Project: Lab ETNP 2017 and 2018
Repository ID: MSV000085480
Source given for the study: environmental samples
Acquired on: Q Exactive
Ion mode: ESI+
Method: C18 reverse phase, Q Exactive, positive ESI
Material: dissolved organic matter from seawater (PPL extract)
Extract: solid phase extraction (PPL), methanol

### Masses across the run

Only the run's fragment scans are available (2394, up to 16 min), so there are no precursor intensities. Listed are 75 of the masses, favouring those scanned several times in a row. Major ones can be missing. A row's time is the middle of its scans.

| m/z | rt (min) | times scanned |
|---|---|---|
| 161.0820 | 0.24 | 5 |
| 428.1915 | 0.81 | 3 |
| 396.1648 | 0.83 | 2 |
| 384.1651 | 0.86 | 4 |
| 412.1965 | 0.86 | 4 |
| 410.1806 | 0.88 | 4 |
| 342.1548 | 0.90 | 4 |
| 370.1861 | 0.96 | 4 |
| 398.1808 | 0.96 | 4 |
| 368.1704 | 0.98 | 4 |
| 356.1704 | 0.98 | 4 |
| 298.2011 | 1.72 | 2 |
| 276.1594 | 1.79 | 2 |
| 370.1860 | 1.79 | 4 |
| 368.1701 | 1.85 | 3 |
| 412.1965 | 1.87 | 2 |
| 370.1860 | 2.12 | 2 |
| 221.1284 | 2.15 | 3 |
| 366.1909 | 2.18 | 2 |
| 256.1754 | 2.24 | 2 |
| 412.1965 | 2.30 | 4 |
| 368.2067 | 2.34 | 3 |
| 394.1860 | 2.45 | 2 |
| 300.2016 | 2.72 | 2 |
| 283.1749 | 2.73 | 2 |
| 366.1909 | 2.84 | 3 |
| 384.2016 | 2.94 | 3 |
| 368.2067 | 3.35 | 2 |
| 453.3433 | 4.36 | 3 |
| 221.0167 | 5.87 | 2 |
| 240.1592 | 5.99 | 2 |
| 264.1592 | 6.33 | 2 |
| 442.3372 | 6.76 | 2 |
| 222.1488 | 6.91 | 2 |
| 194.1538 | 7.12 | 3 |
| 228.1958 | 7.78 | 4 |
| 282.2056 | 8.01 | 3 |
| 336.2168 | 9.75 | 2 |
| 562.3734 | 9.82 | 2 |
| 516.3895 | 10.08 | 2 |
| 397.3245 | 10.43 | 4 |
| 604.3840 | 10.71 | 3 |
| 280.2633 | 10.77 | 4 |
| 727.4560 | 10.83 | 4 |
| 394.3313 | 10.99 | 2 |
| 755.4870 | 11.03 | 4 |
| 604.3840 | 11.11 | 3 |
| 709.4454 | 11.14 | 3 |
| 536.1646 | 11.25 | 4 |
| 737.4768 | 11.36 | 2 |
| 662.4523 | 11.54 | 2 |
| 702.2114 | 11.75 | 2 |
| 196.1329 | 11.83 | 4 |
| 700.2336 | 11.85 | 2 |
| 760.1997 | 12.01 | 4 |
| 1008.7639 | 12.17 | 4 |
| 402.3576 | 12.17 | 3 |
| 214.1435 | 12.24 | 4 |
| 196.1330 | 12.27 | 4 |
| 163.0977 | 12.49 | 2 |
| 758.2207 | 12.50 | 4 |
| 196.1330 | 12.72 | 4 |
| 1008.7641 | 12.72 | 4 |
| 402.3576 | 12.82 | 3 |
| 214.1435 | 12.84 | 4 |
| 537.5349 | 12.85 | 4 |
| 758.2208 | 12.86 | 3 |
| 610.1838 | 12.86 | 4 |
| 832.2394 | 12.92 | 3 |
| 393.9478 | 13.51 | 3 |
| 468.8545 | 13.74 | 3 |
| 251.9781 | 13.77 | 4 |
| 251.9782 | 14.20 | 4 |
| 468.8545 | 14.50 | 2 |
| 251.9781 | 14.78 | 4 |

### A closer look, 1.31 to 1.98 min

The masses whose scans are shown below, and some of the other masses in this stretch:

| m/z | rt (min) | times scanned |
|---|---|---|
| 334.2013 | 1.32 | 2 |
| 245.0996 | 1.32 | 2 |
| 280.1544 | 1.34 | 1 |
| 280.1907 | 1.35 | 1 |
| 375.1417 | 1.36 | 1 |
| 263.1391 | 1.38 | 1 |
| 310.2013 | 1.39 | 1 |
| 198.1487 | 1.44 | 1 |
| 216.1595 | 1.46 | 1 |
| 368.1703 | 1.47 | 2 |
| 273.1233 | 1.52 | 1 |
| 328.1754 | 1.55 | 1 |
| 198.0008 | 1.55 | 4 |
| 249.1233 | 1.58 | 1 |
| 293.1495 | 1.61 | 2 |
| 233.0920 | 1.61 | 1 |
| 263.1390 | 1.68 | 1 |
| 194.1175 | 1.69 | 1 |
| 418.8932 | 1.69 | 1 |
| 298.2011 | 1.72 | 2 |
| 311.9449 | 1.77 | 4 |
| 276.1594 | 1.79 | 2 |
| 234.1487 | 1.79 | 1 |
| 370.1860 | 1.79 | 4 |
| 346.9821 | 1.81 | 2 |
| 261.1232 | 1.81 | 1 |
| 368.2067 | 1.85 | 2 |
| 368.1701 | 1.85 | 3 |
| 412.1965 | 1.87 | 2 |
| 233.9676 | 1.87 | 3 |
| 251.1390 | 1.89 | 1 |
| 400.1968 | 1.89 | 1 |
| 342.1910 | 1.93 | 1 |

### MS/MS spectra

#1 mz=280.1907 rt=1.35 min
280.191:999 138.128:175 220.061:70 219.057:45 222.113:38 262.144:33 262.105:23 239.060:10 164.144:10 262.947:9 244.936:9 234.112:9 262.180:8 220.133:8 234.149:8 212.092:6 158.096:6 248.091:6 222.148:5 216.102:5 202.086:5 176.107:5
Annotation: Ion C16H26NO3+, likely [M+H]+ of C16H25NO3; structure open. Confidence 0.78.
Peak assignments: 138.128 C9H16N+ (loss of C7H10O3); 164.144 C11H18N+ (loss of C5H8O3); 220.133 C13H18NO2+ (loss of C3H8O); 222.113 C12H16NO3+ (loss of C4H10); 234.149 C14H20NO2+ (loss of C2H6O); 262.180 C16H24NO2+ (loss of H2O); 280.191 precursor

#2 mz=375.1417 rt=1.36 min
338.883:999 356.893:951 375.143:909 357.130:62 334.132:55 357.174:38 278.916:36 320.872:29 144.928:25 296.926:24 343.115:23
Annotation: Ion formula probably C18H24NaO7+. Another ion of the same compound would help confirm this.

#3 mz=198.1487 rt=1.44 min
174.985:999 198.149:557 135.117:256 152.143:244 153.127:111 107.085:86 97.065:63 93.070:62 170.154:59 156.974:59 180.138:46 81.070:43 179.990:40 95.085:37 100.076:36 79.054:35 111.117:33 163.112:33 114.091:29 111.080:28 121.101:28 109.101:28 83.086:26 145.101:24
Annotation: The ion is C11H20NO2+.

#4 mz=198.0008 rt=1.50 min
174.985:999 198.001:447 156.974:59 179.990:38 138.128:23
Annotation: Likely metal adduct ion. Confidence 0.51.

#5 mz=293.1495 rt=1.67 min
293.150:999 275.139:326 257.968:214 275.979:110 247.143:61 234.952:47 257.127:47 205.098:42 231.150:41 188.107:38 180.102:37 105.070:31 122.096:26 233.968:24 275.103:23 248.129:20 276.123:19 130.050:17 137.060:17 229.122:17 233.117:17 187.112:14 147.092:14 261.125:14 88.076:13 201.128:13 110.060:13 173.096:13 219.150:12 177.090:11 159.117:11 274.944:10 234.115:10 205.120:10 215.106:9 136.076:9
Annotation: Ion C15H21N2O4+, likely [M+H]+ of C15H20N2O4; structure open. A better scan would help confirm this. Confidence 0.72.
Candidates for C15H20N2O4 [M+H]+, with the chance of each: Epiderstatin, CC1CC(C)C(O)=NC1=CC(=O)CC1CC(=O)N=C(O)C1 0.05; Bripiodionen, CC(C)C1OC(=C2C(=O)C(CC(N)=O)N=C2O)C=CC1C 0.03; COc1ccc(C2=NOC(CN)(C(=O)O)C2)cc1C(C)C 0.03; other 0.89
Peak assignments: 105.070 C8H9+ (loss of C7H12N2O4); 122.096 C8H12N+ (loss of C7H9NO4); 130.050 C5H8NO3+ (loss of C10H13NO); 137.060 C8H9O2+ (loss of C7H12N2O2); 147.092 C9H11N2+ (loss of C6H10O4); 180.102 C10H14NO2+ (loss of C5H7NO2); 187.112 C13H15O+ (loss of C2H6N2O3); 188.107 C12H14NO+ (loss of C3H7NO3); 231.150 C14H19N2O+ (loss of CH2O3); 233.117 C14H17O3+ (loss of CH4N2O); 247.143 C14H19N2O2+ (loss of CH2O2); 248.129 C14H18NO3+ (loss of CH3NO); 257.127 C15H17N2O2+ (loss of 2 H2O); 275.139 C15H19N2O3+ (loss of H2O); 276.123 C15H18NO4+ (loss of NH3); 293.150 precursor

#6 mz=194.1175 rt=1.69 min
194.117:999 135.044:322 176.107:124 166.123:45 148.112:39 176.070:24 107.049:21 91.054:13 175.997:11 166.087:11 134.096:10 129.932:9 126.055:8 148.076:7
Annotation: Ion C11H16NO2+, likely [M+H]+ of C11H15NO2; structure open. Confidence 0.85.
Candidates for C11H15NO2 [M+H]+, with the chance of each: 2-phenyl-2-(propylamino)acetic acid, CCCNC(C(=O)O)c1ccccc1 0.14; 2-phenyl-2-(trimethylazaniumyl)acetate, C[N+](C)(C)C(C(=O)[O-])c1ccccc1 0.07; other 0.79
Peak assignments: 107.049 C7H7O+ (loss of C4H9NO); 135.044 C8H7O2+ (loss of C3H9N); 148.112 C10H14N+ (loss of CH2O2); 166.123 C10H16NO+ (loss of CO); 176.107 C11H14NO+ (loss of H2O); 194.117 precursor

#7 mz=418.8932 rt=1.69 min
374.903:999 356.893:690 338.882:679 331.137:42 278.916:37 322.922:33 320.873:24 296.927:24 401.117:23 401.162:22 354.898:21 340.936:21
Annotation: Likely inorganic or metal-containing ion. Confidence 0.80.

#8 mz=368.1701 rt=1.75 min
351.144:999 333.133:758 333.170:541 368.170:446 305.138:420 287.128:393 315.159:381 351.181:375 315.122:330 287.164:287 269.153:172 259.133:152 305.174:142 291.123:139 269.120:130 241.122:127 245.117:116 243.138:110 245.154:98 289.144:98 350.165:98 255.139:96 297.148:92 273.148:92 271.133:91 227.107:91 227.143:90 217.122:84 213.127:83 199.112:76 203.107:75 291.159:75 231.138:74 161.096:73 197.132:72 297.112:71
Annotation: Ion C18H26NO7+, likely [M+NH4]+ of C18H22O7; structure open. Confidence 0.97.
Peak assignments: 161.096 C11H13O+; 197.132 C15H17+ (loss of C3H9NO7); 199.112 C14H15O+ (loss of C4H11NO6); 203.107 C13H15O2+ (loss of C5H11NO5); 213.127 C15H17O+ (loss of C3H9NO6); 217.122 C14H17O2+ (loss of C4H9NO5); 227.107 C15H15O2+; 227.143 C16H19O+ (loss of C2H7NO6); 231.138 C15H19O2+ (loss of C3H7NO5); 241.122 C16H17O2+; 243.138 C16H19O2+ (loss of C2H7NO5); 245.117 C15H17O3+ (loss of C3H9NO4); 245.154 C16H21O2+ (loss of C2H5NO5); 255.139 C17H19O2+; 259.133 C16H19O3+ (loss of C2H7NO4); 271.133 C17H19O3+; 273.148 C17H21O3+ (loss of CH5NO4); 287.128 C17H19O4+; 289.144 C17H21O4+ (loss of CH5NO3); 291.123 C16H19O5+ (loss of C2H7NO2); 291.159 C17H23O4+ (loss of CH3NO3); 297.112 C18H17O4+; 305.138 C17H21O5+ (loss of CH5NO2); 315.122 C18H19O5+ (loss of 2 H2O + NH3); 333.133 C18H21O6+ (loss of H2O + NH3); 351.144 C18H23O7+ (loss of NH3); 368.170 precursor

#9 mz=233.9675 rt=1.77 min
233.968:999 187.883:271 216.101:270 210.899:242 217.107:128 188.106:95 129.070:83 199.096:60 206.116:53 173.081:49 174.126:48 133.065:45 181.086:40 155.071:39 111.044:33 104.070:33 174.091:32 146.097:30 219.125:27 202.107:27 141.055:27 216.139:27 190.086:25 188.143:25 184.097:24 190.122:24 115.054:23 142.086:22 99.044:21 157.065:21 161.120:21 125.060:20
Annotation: No confident formula. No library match.

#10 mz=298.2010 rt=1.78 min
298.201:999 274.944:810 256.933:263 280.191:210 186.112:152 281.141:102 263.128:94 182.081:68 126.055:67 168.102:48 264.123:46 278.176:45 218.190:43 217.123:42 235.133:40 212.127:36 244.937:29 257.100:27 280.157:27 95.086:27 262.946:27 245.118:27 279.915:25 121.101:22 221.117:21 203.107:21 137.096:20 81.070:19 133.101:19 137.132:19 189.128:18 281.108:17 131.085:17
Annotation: The ion is C16H28NO4+. A better scan would help confirm this.

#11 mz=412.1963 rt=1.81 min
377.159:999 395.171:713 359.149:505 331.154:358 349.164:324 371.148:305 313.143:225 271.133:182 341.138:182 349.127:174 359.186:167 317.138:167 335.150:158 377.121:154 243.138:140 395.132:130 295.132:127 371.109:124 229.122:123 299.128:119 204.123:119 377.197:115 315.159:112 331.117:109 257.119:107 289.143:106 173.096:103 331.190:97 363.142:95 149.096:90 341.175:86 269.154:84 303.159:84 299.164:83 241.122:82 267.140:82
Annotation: Ion C20H30NO8+, likely [M+NH4]+ of C20H26O8; structure open. Confidence 0.96.
Peak assignments: 149.096 C10H13O+; 173.096 C12H13O+; 204.123 C9H18NO4+; 229.122 C15H17O2+ (loss of C5H13NO6); 243.138 C16H19O2+ (loss of C4H11NO6); 269.154 C18H21O2+; 271.133 C17H19O3+; 289.143 C17H21O4+ (loss of C3H9NO4); 295.132 C19H19O3+; 299.128 C18H19O4+; 299.164 C19H23O3+; 303.159 C18H23O4+ (loss of C2H7NO4); 313.143 C19H21O4+; 315.159 C19H23O4+; 317.138 C18H21O5+; 331.117 C18H19O6+; 331.154 C19H23O5+; 335.150 C18H23O6+ (loss of C2H7NO2); 341.138 C20H21O5+; 349.127 C18H21O7+; 349.164 C19H25O6+ (loss of CH5NO2); 359.149 C20H23O6+ (loss of 2 H2O + NH3); 377.159 C20H25O7+ (loss of H2O + NH3)

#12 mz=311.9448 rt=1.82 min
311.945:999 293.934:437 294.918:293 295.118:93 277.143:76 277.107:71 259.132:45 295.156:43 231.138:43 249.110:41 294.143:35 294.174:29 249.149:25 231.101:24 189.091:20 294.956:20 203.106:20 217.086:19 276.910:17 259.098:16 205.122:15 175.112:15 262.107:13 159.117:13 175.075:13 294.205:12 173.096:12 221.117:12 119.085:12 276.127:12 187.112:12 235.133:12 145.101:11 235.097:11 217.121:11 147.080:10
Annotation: Neutral losses: NH3 to 294.918, H2O to 293.934. No confident formula. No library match.

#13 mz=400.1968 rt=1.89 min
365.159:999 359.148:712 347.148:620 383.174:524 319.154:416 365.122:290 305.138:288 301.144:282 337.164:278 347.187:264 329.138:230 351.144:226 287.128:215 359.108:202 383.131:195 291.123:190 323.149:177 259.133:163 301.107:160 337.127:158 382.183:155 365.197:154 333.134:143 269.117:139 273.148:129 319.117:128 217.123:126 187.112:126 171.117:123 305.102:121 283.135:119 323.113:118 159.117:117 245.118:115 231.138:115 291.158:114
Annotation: Ion C19H30NO8+, likely [M+NH4]+ of C19H26O8; structure open. Confidence 0.95.
Peak assignments: 159.117 C12H15+; 171.117 C13H15+; 187.112 C13H15O+; 217.123 C14H17O2+ (loss of C5H13NO6); 231.138 C15H19O2+ (loss of C4H11NO6); 259.133 C16H19O3+; 269.117 C17H17O3+; 273.148 C17H21O3+; 287.128 C17H19O4+; 291.123 C16H19O5+; 301.107 C17H17O5+; 301.144 C18H21O4+; 305.102 C16H17O6+; 305.138 C17H21O5+; 319.117 C17H19O6+; 319.154 C18H23O5+; 323.113 C16H19O7+; 323.149 C17H23O6+ (loss of C2H7NO2); 329.138 C19H21O5+; 333.134 C18H21O6+; 337.164 C18H25O6+ (loss of CH5NO2); 347.148 C19H23O6+ (loss of 2 H2O + NH3); 351.144 C18H23O7+; 365.159 C19H25O7+ (loss of H2O + NH3)

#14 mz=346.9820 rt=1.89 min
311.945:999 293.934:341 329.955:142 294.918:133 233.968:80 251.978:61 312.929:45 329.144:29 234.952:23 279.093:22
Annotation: Likely inorganic or metal-containing ion. Confidence 0.80.

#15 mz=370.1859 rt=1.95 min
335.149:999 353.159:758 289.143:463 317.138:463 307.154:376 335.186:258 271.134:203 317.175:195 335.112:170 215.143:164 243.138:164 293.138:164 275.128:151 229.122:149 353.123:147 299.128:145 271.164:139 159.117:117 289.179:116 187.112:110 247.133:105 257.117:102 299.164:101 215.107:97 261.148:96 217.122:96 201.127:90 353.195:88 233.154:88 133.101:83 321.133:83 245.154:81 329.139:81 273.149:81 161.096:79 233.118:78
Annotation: Ion C18H28NO7+, likely [M+NH4]+ of C18H24O7; structure open. Confidence 0.98.
Peak assignments: 133.101 C10H13+; 159.117 C12H15+; 161.096 C11H13O+; 187.112 C13H15O+ (loss of C5H13NO6); 201.127 C14H17O+ (loss of C4H11NO6); 215.143 C15H19O+ (loss of C3H9NO6); 217.122 C14H17O2+ (loss of C4H11NO5); 229.122 C15H17O2+; 233.118 C14H17O3+ (loss of C4H11NO4); 233.154 C15H21O2+ (loss of C3H7NO5); 243.138 C16H19O2+; 245.154 C16H21O2+ (loss of C2H7NO5); 247.133 C15H19O3+ (loss of C3H9NO4); 257.117 C16H17O3+; 261.148 C16H21O3+ (loss of C2H7NO4); 271.134 C17H19O3+; 273.149 C17H21O3+; 275.128 C16H19O4+; 289.143 C17H21O4+; 293.138 C16H21O5+ (loss of C2H7NO2); 299.128 C18H19O4+; 307.154 C17H23O5+ (loss of CH5NO2); 317.138 C18H21O5+ (loss of 2 H2O + NH3); 321.133 C17H21O6+; 335.149 C18H23O6+ (loss of H2O + NH3); 353.159 C18H25O7+ (loss of NH3)

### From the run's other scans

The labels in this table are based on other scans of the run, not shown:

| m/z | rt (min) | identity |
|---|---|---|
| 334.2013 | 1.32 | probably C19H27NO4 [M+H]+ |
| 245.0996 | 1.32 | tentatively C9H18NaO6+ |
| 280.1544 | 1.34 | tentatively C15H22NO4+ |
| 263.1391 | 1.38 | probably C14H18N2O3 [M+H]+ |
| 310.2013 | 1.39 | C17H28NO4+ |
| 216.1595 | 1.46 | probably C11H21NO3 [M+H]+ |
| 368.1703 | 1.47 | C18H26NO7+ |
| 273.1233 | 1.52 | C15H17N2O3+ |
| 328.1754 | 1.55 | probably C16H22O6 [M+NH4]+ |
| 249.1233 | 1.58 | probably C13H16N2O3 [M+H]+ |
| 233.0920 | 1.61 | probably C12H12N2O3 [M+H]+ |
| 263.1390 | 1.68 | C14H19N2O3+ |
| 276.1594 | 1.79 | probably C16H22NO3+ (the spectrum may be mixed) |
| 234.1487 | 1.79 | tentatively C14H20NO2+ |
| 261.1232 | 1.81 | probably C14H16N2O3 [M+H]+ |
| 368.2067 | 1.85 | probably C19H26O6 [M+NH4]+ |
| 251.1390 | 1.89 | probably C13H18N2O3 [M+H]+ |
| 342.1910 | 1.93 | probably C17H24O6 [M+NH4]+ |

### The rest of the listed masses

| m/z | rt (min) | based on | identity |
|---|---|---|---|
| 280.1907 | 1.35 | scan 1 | probably C16H25NO3 [M+H]+ |
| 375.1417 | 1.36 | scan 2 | tentatively C18H24NaO7+ |
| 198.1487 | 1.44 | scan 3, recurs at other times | probably C11H20NO2+ (perhaps background, or a peak's tail) |
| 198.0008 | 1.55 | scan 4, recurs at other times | probably a metal adduct ion (perhaps background, or a peak's tail) |
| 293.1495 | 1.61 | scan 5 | probably C15H20N2O4 [M+H]+ |
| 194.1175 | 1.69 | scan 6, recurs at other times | probably C11H15NO2 [M+H]+ (perhaps background, or a peak's tail) |
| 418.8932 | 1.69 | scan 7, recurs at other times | probably an inorganic or metal-containing ion (perhaps background, or a peak's tail) |
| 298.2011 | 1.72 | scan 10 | probably C16H28NO4+ |
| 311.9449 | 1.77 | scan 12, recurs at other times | unlabelled (perhaps background, or a peak's tail) |
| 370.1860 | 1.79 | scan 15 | probably C18H24O7 [M+NH4]+ |
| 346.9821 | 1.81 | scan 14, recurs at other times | probably an inorganic or metal-containing ion (perhaps background, or a peak's tail) |
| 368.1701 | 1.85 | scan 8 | probably C18H22O7 [M+NH4]+ |
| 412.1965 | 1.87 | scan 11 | probably C20H26O8 [M+NH4]+ |
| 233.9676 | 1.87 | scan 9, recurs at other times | unlabelled (perhaps background, or a peak's tail) |
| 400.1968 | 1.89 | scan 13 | probably C19H26O8 [M+NH4]+ |